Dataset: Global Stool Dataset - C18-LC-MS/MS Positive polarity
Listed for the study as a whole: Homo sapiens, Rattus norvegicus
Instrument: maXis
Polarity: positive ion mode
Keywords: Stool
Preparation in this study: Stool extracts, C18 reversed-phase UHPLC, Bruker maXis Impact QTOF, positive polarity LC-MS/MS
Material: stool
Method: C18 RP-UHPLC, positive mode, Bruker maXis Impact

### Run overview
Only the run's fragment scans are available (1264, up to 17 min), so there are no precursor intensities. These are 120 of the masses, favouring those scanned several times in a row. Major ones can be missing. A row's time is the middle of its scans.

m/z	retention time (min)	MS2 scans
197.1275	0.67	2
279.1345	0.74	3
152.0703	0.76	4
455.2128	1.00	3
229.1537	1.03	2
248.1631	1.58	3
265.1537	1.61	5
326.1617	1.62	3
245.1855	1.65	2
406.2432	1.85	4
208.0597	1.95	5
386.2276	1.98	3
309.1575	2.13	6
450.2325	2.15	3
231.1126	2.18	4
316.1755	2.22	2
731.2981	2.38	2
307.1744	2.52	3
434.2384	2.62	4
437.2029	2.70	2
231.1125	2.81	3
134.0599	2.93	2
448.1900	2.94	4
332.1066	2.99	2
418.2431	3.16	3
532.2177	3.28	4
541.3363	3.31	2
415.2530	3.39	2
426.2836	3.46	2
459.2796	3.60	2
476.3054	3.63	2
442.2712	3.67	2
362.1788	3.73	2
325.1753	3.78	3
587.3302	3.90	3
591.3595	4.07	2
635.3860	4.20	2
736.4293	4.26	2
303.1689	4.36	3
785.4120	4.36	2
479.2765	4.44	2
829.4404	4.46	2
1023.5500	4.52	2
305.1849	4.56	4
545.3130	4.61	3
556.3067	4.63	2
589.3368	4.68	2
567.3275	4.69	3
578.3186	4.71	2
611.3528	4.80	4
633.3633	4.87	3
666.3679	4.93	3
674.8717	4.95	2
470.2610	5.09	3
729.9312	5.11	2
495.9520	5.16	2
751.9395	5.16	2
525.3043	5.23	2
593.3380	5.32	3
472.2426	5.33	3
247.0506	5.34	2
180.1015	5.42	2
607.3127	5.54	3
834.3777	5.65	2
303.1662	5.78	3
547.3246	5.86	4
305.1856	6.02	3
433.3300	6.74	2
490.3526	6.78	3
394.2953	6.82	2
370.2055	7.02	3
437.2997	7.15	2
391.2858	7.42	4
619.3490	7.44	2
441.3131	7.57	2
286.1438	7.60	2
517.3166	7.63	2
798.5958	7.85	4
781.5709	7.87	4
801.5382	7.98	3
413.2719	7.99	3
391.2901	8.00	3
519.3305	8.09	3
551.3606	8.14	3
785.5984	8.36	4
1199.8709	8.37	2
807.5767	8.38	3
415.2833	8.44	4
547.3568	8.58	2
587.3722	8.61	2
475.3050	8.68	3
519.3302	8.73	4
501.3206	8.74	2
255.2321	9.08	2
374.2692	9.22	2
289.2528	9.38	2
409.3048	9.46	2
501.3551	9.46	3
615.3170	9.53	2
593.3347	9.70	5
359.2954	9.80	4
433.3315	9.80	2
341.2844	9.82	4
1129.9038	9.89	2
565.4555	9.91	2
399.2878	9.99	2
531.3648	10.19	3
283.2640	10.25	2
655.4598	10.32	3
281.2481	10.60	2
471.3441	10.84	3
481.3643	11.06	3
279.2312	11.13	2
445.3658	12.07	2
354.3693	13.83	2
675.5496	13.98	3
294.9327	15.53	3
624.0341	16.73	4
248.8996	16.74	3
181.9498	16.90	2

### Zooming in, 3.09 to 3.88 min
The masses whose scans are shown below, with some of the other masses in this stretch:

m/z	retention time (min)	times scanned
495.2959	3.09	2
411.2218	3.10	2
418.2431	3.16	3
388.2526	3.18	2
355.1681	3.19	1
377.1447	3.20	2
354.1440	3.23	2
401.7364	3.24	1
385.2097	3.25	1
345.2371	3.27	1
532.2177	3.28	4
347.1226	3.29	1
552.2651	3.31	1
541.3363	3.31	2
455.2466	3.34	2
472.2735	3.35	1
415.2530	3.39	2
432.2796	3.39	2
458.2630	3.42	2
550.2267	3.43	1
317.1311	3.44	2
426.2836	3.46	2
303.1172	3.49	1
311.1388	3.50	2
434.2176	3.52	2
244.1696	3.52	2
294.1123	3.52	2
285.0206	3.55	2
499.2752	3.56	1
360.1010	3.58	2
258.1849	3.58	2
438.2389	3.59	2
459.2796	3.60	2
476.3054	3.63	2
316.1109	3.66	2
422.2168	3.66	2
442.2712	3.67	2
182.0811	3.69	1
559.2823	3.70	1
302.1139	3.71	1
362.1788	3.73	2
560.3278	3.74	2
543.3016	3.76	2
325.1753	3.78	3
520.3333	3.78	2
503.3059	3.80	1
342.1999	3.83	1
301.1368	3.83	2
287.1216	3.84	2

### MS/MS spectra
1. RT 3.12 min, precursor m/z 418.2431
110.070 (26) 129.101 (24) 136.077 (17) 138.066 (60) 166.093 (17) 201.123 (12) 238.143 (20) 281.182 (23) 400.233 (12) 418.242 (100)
[M+H]+ of C21H31N5O4; a weak lead is O=C1CC2(CCCC2)C(O)C(=O)N1CCCCN1CCN(c2ncc(O)cn2)CC1 or something close to it. Estimated probability 0.50.
Candidates for C21H31N5O4 [M+H]+, with the chance of each:
- O=C1CC2(CCCC2)C(O)C(=O)N1CCCCN1CCN(c2ncc(O)cn2)CC1, p=0.40
- not listed, p=0.60
Peaks:
- 418.242 precursor
- 400.233 C21H30N5O3+
- 238.143 C13H20NO3+
- 201.123 C9H17N2O3+
- 138.066 C6H8N3O+
- 136.077 C8H10NO+
- 110.070 C5H8N3+

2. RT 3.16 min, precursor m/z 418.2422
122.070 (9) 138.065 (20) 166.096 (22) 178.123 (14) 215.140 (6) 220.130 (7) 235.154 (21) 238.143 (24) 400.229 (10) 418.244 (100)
Ion formula probably C21H32N5O4+. A better scan would help confirm this. Estimated probability 0.74.
Candidates for C21H31N5O4 [M+H]+, with the chance of each:
- O=C1CC2(CCCC2)C(O)C(=O)N1CCCCN1CCN(c2ncc(O)cn2)CC1, p=0.25
- not listed, p=0.75
Peaks:
- 418.244 precursor
- 238.143 C13H20NO3+
- 235.154 C12H19N4O+
- 220.130 C8H18N3O4+
- 215.140 C10H19N2O3+
- 178.123 C11H16NO+
- 138.065 C6H8N3O+

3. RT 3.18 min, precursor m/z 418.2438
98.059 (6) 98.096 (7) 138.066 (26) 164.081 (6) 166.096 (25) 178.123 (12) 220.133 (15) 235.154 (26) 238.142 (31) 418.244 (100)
Ion C21H32N5O4+, likely [M+H]+ of C21H31N5O4; structure open. A better scan would help confirm this. Estimated probability 0.71.
Candidates for C21H31N5O4 [M+H]+, with the chance of each:
- O=C1CC2(CCCC2)C(O)C(=O)N1CCCCN1CCN(c2ncc(O)cn2)CC1, p=0.25
- not listed, p=0.75
Peaks:
- 418.244 precursor
- 238.142 C13H20NO3+
- 235.154 C12H19N4O+
- 220.133 C13H18NO2+
- 178.123 C11H16NO+
- 166.096 C8H12N3O+
- 164.081 C8H10N3O+
- 138.066 C6H8N3O+
- 98.096 C6H12N+
- 98.059 C5H8NO+

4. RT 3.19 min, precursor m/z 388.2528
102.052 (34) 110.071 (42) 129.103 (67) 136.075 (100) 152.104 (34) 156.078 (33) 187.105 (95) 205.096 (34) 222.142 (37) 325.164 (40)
Ion formula probably C16H38NO9+. A better scan would help confirm this. Much of the strong signal is not assigned to this ion.

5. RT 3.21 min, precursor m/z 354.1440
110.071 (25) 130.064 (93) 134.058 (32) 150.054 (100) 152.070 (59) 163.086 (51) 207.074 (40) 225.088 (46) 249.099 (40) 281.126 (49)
Ion C19H20N3O4+, likely [M+H]+ of C19H19N3O4; structure open. Estimated probability 0.83.
Candidates for C19H19N3O4 [M+H]+, with the chance of each:
- Cc1ncc(CO)c(C2NC(C(=O)O)Cc3c2[nH]c2ccccc32)c1O, p=0.46
- Cc1ncc(CO)c(C=NC(Cc2c[nH]c3ccccc23)C(=O)O)c1O, p=0.09
- O=C(O)C1=CC(=CC=NC(Cc2c[nH]c3ccccc23)C(=O)O)CCN1, p=0.03
- not listed, p=0.42
Peaks:
- 281.126 C17H17N2O2+
- 225.088 C10H13N2O4+
- 163.086 C9H11N2O+
- 152.070 C8H10NO2+
- 150.054 C8H8NO2+
- 130.064 C9H8N+
- 110.071 C5H8N3+

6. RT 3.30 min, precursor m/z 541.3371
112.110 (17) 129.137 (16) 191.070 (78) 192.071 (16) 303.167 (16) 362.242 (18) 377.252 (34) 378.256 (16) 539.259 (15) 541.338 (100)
Fragments with one fitting formula: 129.137 C7H17N2+. No formula scored well. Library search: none.

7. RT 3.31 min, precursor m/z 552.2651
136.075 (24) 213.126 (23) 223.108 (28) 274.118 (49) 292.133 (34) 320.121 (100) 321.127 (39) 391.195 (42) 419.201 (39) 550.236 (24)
Ion C25H38N5O9+, likely [M+H]+ of C25H37N5O9; structure open. A better scan would help confirm this. Estimated probability 0.71.
Peaks:
- 419.201 C18H31N2O9+
- 292.133 C19H18NO2+
- 274.118 C14H16N3O3+
- 223.108 C11H15N2O3+
- 213.126 C15H17O+
- 136.075 C8H10NO+

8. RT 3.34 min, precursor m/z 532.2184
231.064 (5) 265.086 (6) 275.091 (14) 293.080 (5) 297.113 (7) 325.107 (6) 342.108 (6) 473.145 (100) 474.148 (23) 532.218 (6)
Neutral losses: C3H9N to 473.145. Formula candidates: C27H34NO10+ 0.28. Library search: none.

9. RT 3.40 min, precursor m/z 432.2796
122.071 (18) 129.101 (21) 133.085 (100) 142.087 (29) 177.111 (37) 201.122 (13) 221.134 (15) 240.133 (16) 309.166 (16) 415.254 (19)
Composition C18H42NO10+; not identified further. A better scan would help confirm this. Estimated probability 0.95.
Peaks:
- 415.254 C18H39O10+
- 221.134 C17H17+
- 177.111 C8H17O4+
- 133.085 C6H13O3+

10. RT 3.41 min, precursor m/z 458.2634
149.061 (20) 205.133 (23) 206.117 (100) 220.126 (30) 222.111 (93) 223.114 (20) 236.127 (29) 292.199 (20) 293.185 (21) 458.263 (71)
Ion formula probably C25H36N3O5+. Estimated probability 0.52.
Peaks:
- 458.263 precursor
- 293.185 C16H25N2O3+
- 236.127 C13H18NO3+
- 222.111 C12H16NO3+
- 206.117 C12H16NO2+
- 205.133 C12H17N2O+

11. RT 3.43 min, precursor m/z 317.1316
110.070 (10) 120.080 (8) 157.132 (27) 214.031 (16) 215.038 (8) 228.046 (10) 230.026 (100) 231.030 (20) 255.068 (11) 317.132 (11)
Ion formula probably C17H21N2O2S+. Estimated probability 0.66.
Peaks:
- 317.132 precursor
- 230.026 C12H8NO2S+
- 214.031 C12H8NOS+
- 120.080 C8H10N+

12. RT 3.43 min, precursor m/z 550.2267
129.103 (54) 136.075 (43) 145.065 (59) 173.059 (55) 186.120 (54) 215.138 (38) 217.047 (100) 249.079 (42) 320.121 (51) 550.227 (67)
Fragments with one fitting formula: 129.103 C6H13N2O+. No formula scored well. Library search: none.

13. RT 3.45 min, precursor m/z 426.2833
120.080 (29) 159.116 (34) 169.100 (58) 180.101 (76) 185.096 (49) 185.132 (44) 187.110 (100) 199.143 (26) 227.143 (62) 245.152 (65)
No formula scored well. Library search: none.

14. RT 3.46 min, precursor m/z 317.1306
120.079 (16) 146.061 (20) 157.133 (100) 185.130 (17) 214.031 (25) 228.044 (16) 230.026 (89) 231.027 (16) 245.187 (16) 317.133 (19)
No formula scored well. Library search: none.

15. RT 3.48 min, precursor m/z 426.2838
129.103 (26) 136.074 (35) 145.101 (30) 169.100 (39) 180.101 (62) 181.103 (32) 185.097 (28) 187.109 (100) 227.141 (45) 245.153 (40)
Fragments with one fitting formula: 145.101 C11H13+, 129.103 C6H13N2O+. No formula scored well. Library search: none.

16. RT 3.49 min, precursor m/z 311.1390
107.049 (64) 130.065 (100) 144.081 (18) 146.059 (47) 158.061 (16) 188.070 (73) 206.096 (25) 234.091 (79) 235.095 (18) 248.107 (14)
[M+H]+ of C18H18N2O3; a weak lead is O=C(O)C(Cc1c[nH]c2ccccc12)NCc1ccc(O)cc1 or something close to it. Estimated probability 0.51.
Candidates for C18H18N2O3 [M+H]+, with the chance of each:
- O=C(O)C(Cc1c[nH]c2ccccc12)NCc1ccc(O)cc1, p=0.28
- O=C(O)C(Cc1c[nH]c2ccccc12)NCc1ccccc1O, p=0.04
- not listed, p=0.68
Peaks:
- 248.107 C17H14NO+
- 234.091 C16H12NO+
- 206.096 C15H12N+
- 188.070 C11H10NO2+
- 158.061 C10H8NO+
- 146.059 C9H8NO+
- 144.081 C10H10N+
- 130.065 C9H8N+
- 107.049 C7H7O+

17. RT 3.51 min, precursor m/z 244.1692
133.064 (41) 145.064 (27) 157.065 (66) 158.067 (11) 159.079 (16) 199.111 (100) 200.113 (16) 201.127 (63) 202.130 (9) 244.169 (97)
Composition C16H22NO+; not identified further. Estimated probability 1.00. Class: Morphinans.
Peaks:
- 244.169 precursor
- 201.127 C14H17O+
- 199.111 C14H15O+
- 159.079 C11H11O+
- 157.065 C11H9O+
- 145.064 C10H9O+
- 133.064 C9H9O+

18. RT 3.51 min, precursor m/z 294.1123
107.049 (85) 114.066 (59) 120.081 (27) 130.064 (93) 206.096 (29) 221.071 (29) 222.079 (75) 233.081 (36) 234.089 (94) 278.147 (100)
Appears at about the same time as scan 16, and the two masses fit one molecule, C18H18N2O3, as [M+H]+ there and [M+H-NH3]+ here. The ion is then C18H16NO3+.

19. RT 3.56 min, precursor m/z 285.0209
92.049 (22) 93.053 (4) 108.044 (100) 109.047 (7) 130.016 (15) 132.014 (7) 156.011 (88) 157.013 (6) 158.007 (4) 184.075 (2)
[M+H]+ of C10H9ClN4O2S, probably Sulfachloropyridazine, Nc1ccc(S(=O)(=O)Nc2ccc(Cl)nn2)cc1. Estimated probability 0.89.
Candidates for C10H9ClN4O2S [M+H]+, with the chance of each:
- Sulfachloropyridazine, Nc1ccc(S(=O)(=O)Nc2ccc(Cl)nn2)cc1, p=0.89
- Sulfaclozine, Nc1ccc(S(=O)(=O)Nc2cncc(Cl)n2)cc1, p=0.04
- not listed, p=0.07
Peaks:
- 156.011 C6H6NO2S+ (*S(=O)(=O)c1ccc(N)cc1)
- 130.016 C4H5ClN3+ (*Nc1ccc(Cl)nn1)
- 108.044 C6H6NO+
- 92.049 C6H6N+ (*c1ccc(N)cc1)

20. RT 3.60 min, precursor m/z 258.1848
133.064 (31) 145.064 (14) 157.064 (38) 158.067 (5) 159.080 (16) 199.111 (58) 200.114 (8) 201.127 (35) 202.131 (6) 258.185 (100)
Composition C17H24NO+; not identified further. Estimated probability 1.00. Class: Morphinans.
Peaks:
- 258.185 precursor
- 201.127 C14H17O+
- 199.111 C14H15O+
- 159.080 C11H11O+
- 157.064 C11H9O+
- 145.064 C10H9O+
- 133.064 C9H9O+

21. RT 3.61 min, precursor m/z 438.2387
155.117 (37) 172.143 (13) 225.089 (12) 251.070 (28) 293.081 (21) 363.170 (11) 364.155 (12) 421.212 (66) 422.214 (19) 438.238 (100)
[M+H]+ of C25H31N3O4. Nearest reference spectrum Lunarine, O=C1CCC23C=CC(=O)NCCCCNCCCNC(=O)C=Cc4ccc(c2c4)OC3C1; the fit is partial, so an isomer is as likely.
Peaks:
- 438.238 precursor
- 421.212 C25H29N2O4+
- 364.155 C22H22NO4+
- 363.170 C22H23N2O3+
- 293.081 C18H13O4+
- 251.070 C16H11O3+
- 172.143 C8H18N3O+
- 155.117 C8H15N2O+

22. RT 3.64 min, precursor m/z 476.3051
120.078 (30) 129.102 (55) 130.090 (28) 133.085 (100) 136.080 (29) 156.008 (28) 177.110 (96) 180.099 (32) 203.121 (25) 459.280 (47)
Ion formula probably C20H46NO11+. A better scan would help confirm this.

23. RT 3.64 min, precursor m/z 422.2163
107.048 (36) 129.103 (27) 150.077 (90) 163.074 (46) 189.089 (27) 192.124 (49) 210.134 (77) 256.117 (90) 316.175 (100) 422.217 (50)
Composition C22H32NO7+; not identified further. A better scan would help confirm this. Estimated probability 0.98.
Peaks:
- 422.217 precursor
- 316.175 C15H26NO6+
- 256.117 C12H18NO5+
- 210.134 C8H20NO5+
- 192.124 C8H18NO4+
- 189.089 C12H13O2+
- 150.077 C5H12NO4+
- 107.048 C7H7O+

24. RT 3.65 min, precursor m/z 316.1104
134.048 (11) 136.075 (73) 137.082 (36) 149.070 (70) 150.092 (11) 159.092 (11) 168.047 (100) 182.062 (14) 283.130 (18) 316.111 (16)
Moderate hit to Omeprazole 4-desmethylthioether, COc1ccc2[nH]c(SCc3ncc(C)c(O)c3C)nc2c1; C16H17N3O2S as [M+H]+. The formula is firmer than the structure.
Peaks:
- 316.111 precursor
- 168.047 C8H10NOS+
- 149.070 C8H9N2O+
- 136.075 C8H10NO+

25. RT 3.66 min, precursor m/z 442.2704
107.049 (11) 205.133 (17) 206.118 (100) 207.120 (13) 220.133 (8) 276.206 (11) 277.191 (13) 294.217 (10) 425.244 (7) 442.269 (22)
Ion C25H36N3O4+, likely [M+H]+ of C25H35N3O4; structure open. Estimated probability 0.88. Class: Phenols.
Candidates for C25H35N3O4 [M+H]+, with the chance of each:
- NCCCCN(CCCNC(=O)CCc1ccc(O)cc1)C(=O)CCc1ccc(O)cc1 (in silico), p=0.11
- O=C(CCc1ccc(O)cc1)NCCCCNCCCNC(=O)CCc1ccc(O)cc1 (in silico), p=0.05
- not listed, p=0.84
Peaks:
- 442.269 precursor
- 425.244 C25H33N2O4+
- 294.217 C16H28N3O2+
- 277.191 C16H25N2O2+
- 276.206 C16H26N3O+
- 220.133 C13H18NO2+
- 206.118 C12H16NO2+
- 205.133 C12H17N2O+
- 107.049 C7H7O+

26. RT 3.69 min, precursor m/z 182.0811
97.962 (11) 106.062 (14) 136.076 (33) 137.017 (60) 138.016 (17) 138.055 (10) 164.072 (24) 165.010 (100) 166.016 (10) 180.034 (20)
Ion C9H12NO3+, likely [M+H]+ of C9H11NO3; structure open. Much of the strong signal is not assigned to this ion.

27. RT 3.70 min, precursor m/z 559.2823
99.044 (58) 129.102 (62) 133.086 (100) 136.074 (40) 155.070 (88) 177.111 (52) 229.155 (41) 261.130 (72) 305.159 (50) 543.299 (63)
No formula scored well. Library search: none.

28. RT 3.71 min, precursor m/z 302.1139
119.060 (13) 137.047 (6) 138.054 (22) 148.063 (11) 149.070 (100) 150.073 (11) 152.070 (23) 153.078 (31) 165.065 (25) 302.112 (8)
Tentatively Cc1ncc(CO)c(C=NNc2ccc(C(=O)O)cc2)c1O (C15H15N3O4, [M+H]+). Estimated probability 0.53.
Candidates for C15H15N3O4 [M+H]+, with the chance of each:
- Cc1ncc(CO)c(C=NNc2ccc(C(=O)O)cc2)c1O, p=0.53
- Cc1ncc(CO)c(C=NN=Cc2ccc(O)c(O)c2)c1O, p=0.06
- Cc1ncc(CO)c(C=NNC(=O)c2ccc(O)cc2)c1O, p=0.04
- Cc1ncc(CO)c(C=NNc2cccc(C(=O)O)c2)c1O, p=0.03
- not listed, p=0.34
Peaks:
- 302.112 precursor
- 165.065 C8H9N2O2+
- 152.070 C8H10NO2+
- 149.070 C8H9N2O+
- 138.054 C7H8NO2+
- 119.060 C7H7N2+

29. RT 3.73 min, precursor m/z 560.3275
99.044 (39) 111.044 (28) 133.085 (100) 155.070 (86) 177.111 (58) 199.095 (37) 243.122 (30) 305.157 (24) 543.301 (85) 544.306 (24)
Ion C24H50NO13+, likely [M+NH4]+ of C24H46O13; structure open. Estimated probability 0.79.
Peaks:
- 543.301 C24H47O13+
- 305.157 C14H25O7+
- 243.122 C12H19O5+
- 199.095 C10H15O4+
- 177.111 C8H17O4+
- 155.070 C8H11O3+
- 133.085 C6H13O3+
- 111.044 C6H7O2+
- 99.044 C5H7O2+

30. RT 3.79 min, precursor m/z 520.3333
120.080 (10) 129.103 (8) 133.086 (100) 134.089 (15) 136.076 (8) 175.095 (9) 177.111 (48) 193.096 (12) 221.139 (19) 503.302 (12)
[M+NH4]+ of C22H46O12, probably undecaethylene glycol, OCCOCCOCCOCCOCCOCCOCCOCCOCCOCCOCCO. Estimated probability 0.85.
Candidates for C22H46O12 [M+NH4]+, with the chance of each:
- undecaethylene glycol, OCCOCCOCCOCCOCCOCCOCCOCCOCCOCCOCCO, p=0.85
- not listed, p=0.15
Peaks:
- 503.302 C22H47O12+
- 221.139 C10H21O5+ (*CCOCCOCCOCCOCCO)
- 177.111 C8H17O4+ (*CCOCCOCCOCCO)
- 175.095 C8H15O4+
- 133.086 C6H13O3+ (*CCOCCOCCO)

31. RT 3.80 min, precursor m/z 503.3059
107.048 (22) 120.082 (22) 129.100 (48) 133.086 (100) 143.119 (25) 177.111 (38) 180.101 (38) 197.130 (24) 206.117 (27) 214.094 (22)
Appears at about the same time as scan 30, and together they fit one molecule, C22H46O12, as [M+NH4]+ there and [M+H]+ here. Going by this scan only: Fragments with one fitting formula: 143.119 C7H15N2O+, 120.082 C8H10N+. No formula scored well. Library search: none.

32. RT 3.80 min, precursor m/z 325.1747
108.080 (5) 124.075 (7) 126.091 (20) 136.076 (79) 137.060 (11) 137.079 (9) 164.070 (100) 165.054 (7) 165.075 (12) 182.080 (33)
Ion formula probably C16H25N2O5+. The call may need more than this one scan. Estimated probability 0.62.
Peaks:
- 182.080 C9H12NO3+
- 165.054 C9H9O3+
- 164.070 C9H10NO2+
- 137.060 C8H9O2+
- 136.076 C8H10NO+
- 126.091 C7H12NO+
- 124.075 C7H10NO+
- 108.080 C7H10N+

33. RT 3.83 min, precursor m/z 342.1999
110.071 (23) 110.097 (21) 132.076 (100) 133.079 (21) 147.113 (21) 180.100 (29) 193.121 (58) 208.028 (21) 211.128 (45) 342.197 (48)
Fragments with one fitting formula: 110.097 C7H12N+. Formula candidates: C16H28N3O5+ 0.16. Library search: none.

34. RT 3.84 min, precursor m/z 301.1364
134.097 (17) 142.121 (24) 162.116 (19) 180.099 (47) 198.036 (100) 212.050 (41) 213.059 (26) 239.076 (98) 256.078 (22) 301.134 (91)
Ion C17H21N2OS+, likely [M+H]+ of C17H20N2OS; structure open. Estimated probability 0.78.
Peaks:
- 301.134 precursor
- 256.078 C15H14NOS+
- 198.036 C12H8NS+
- 142.121 C8H16NO+
- 134.097 C9H12N+

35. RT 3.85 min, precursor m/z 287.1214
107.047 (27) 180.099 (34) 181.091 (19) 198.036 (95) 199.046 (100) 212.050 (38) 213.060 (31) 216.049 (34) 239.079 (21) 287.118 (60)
No formula scored well. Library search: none.

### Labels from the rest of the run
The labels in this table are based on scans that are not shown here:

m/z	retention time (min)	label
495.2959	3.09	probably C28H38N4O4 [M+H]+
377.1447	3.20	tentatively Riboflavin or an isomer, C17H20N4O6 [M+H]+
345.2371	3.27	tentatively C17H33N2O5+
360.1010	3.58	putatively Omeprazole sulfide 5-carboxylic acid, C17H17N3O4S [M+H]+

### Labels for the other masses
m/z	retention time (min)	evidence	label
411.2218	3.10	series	probably an ethoxylated polymer, in a series with steps of C2H4O
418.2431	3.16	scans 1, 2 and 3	tentatively O=C1CC2(CCCC2)C(O)C(=O)N1CCCCN1CCN(c2ncc(O)cn2)CC1 or an isomer, C21H31N5O4 [M+H]+
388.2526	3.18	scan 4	tentatively C16H38NO9+ (the spectrum may be mixed), in a PEG-type series, so probably a contaminant
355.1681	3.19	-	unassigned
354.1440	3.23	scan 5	probably C19H19N3O4 [M+H]+
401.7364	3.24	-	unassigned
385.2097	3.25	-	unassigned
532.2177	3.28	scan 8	unassigned
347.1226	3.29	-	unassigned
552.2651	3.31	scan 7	probably C25H37N5O9 [M+H]+
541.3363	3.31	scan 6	unassigned
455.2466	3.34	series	probably an ethoxylated polymer, in a series with steps of C2H4O
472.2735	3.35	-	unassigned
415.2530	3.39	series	probably an ethoxylated polymer, in a series with steps of C2H4O
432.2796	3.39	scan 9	probably C18H42NO10+, in a PEG-type series, so probably a contaminant
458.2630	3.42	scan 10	tentatively C25H36N3O5+
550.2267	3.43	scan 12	unassigned
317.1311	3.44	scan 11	tentatively C17H21N2O2S+
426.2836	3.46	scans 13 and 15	unassigned
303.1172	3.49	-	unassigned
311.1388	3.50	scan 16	tentatively O=C(O)C(Cc1c[nH]c2ccccc12)NCc1ccc(O)cc1 or an isomer, C18H18N2O3 [M+H]+
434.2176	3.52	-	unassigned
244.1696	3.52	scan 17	C16H22NO+
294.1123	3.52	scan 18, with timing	probably [M+H-NH3]+ of the molecule that gives 311.1388 (tentatively O=C(O)C(Cc1c[nH]c2ccccc12)NCc1ccc(O)cc1 or an isomer)
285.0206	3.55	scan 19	likely Sulfachloropyridazine, C10H9ClN4O2S [M+H]+, often an added standard
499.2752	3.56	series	probably an ethoxylated polymer, in a series with steps of C2H4O
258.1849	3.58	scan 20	C17H24NO+
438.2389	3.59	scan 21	tentatively Lunarine or an isomer, C25H31N3O4 [M+H]+
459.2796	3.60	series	probably an ethoxylated polymer, in a series with steps of C2H4O
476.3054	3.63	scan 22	tentatively C20H46NO11+, in a PEG-type series, so probably a contaminant
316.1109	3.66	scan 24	tentatively Omeprazole 4-desmethylthioether or an isomer, C16H17N3O2S [M+H]+
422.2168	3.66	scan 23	probably C22H32NO7+
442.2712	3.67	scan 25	probably C25H35N3O4 [M+H]+
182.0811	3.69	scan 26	probably C9H11NO3 [M+H]+ (the spectrum may be mixed)
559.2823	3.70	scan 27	unassigned
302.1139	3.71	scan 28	tentatively Cc1ncc(CO)c(C=NNc2ccc(C(=O)O)cc2)c1O, C15H15N3O4 [M+H]+
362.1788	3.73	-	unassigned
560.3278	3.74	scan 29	probably C24H46O13 [M+NH4]+, in a PEG-type series, so probably a contaminant
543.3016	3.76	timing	probably [M+H]+ of the molecule that gives 560.3278 (C24H46O13), in a PEG-type series, so probably a contaminant
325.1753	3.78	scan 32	tentatively C16H25N2O5+
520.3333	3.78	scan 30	likely undecaethylene glycol, C22H46O12 [M+NH4]+, usually a lab contaminant
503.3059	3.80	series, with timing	probably [M+H]+ of the molecule that gives 520.3333 (likely undecaethylene glycol), usually a lab contaminant
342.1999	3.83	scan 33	unassigned
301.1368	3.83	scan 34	probably C17H20N2OS [M+H]+
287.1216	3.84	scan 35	unassigned

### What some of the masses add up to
- At 3.50 min, 2 masses probably come from one molecule, tentatively O=C(O)C(Cc1c[nH]c2ccccc12)NCc1ccc(O)cc1 or an isomer (C18H18N2O3): 311.1388 [M+H]+ and 294.1123 [M+H-NH3]+.
- At 3.74 min, 2 masses probably come from one molecule, C24H46O13, in a PEG-type series, so probably a contaminant: 560.3278 [M+NH4]+ and 543.3016 [M+H]+.
- At 3.78 min, 2 masses probably come from one molecule, likely undecaethylene glycol (C22H46O12), usually a lab contaminant: 520.3333 [M+NH4]+ and 503.3059 [M+H]+.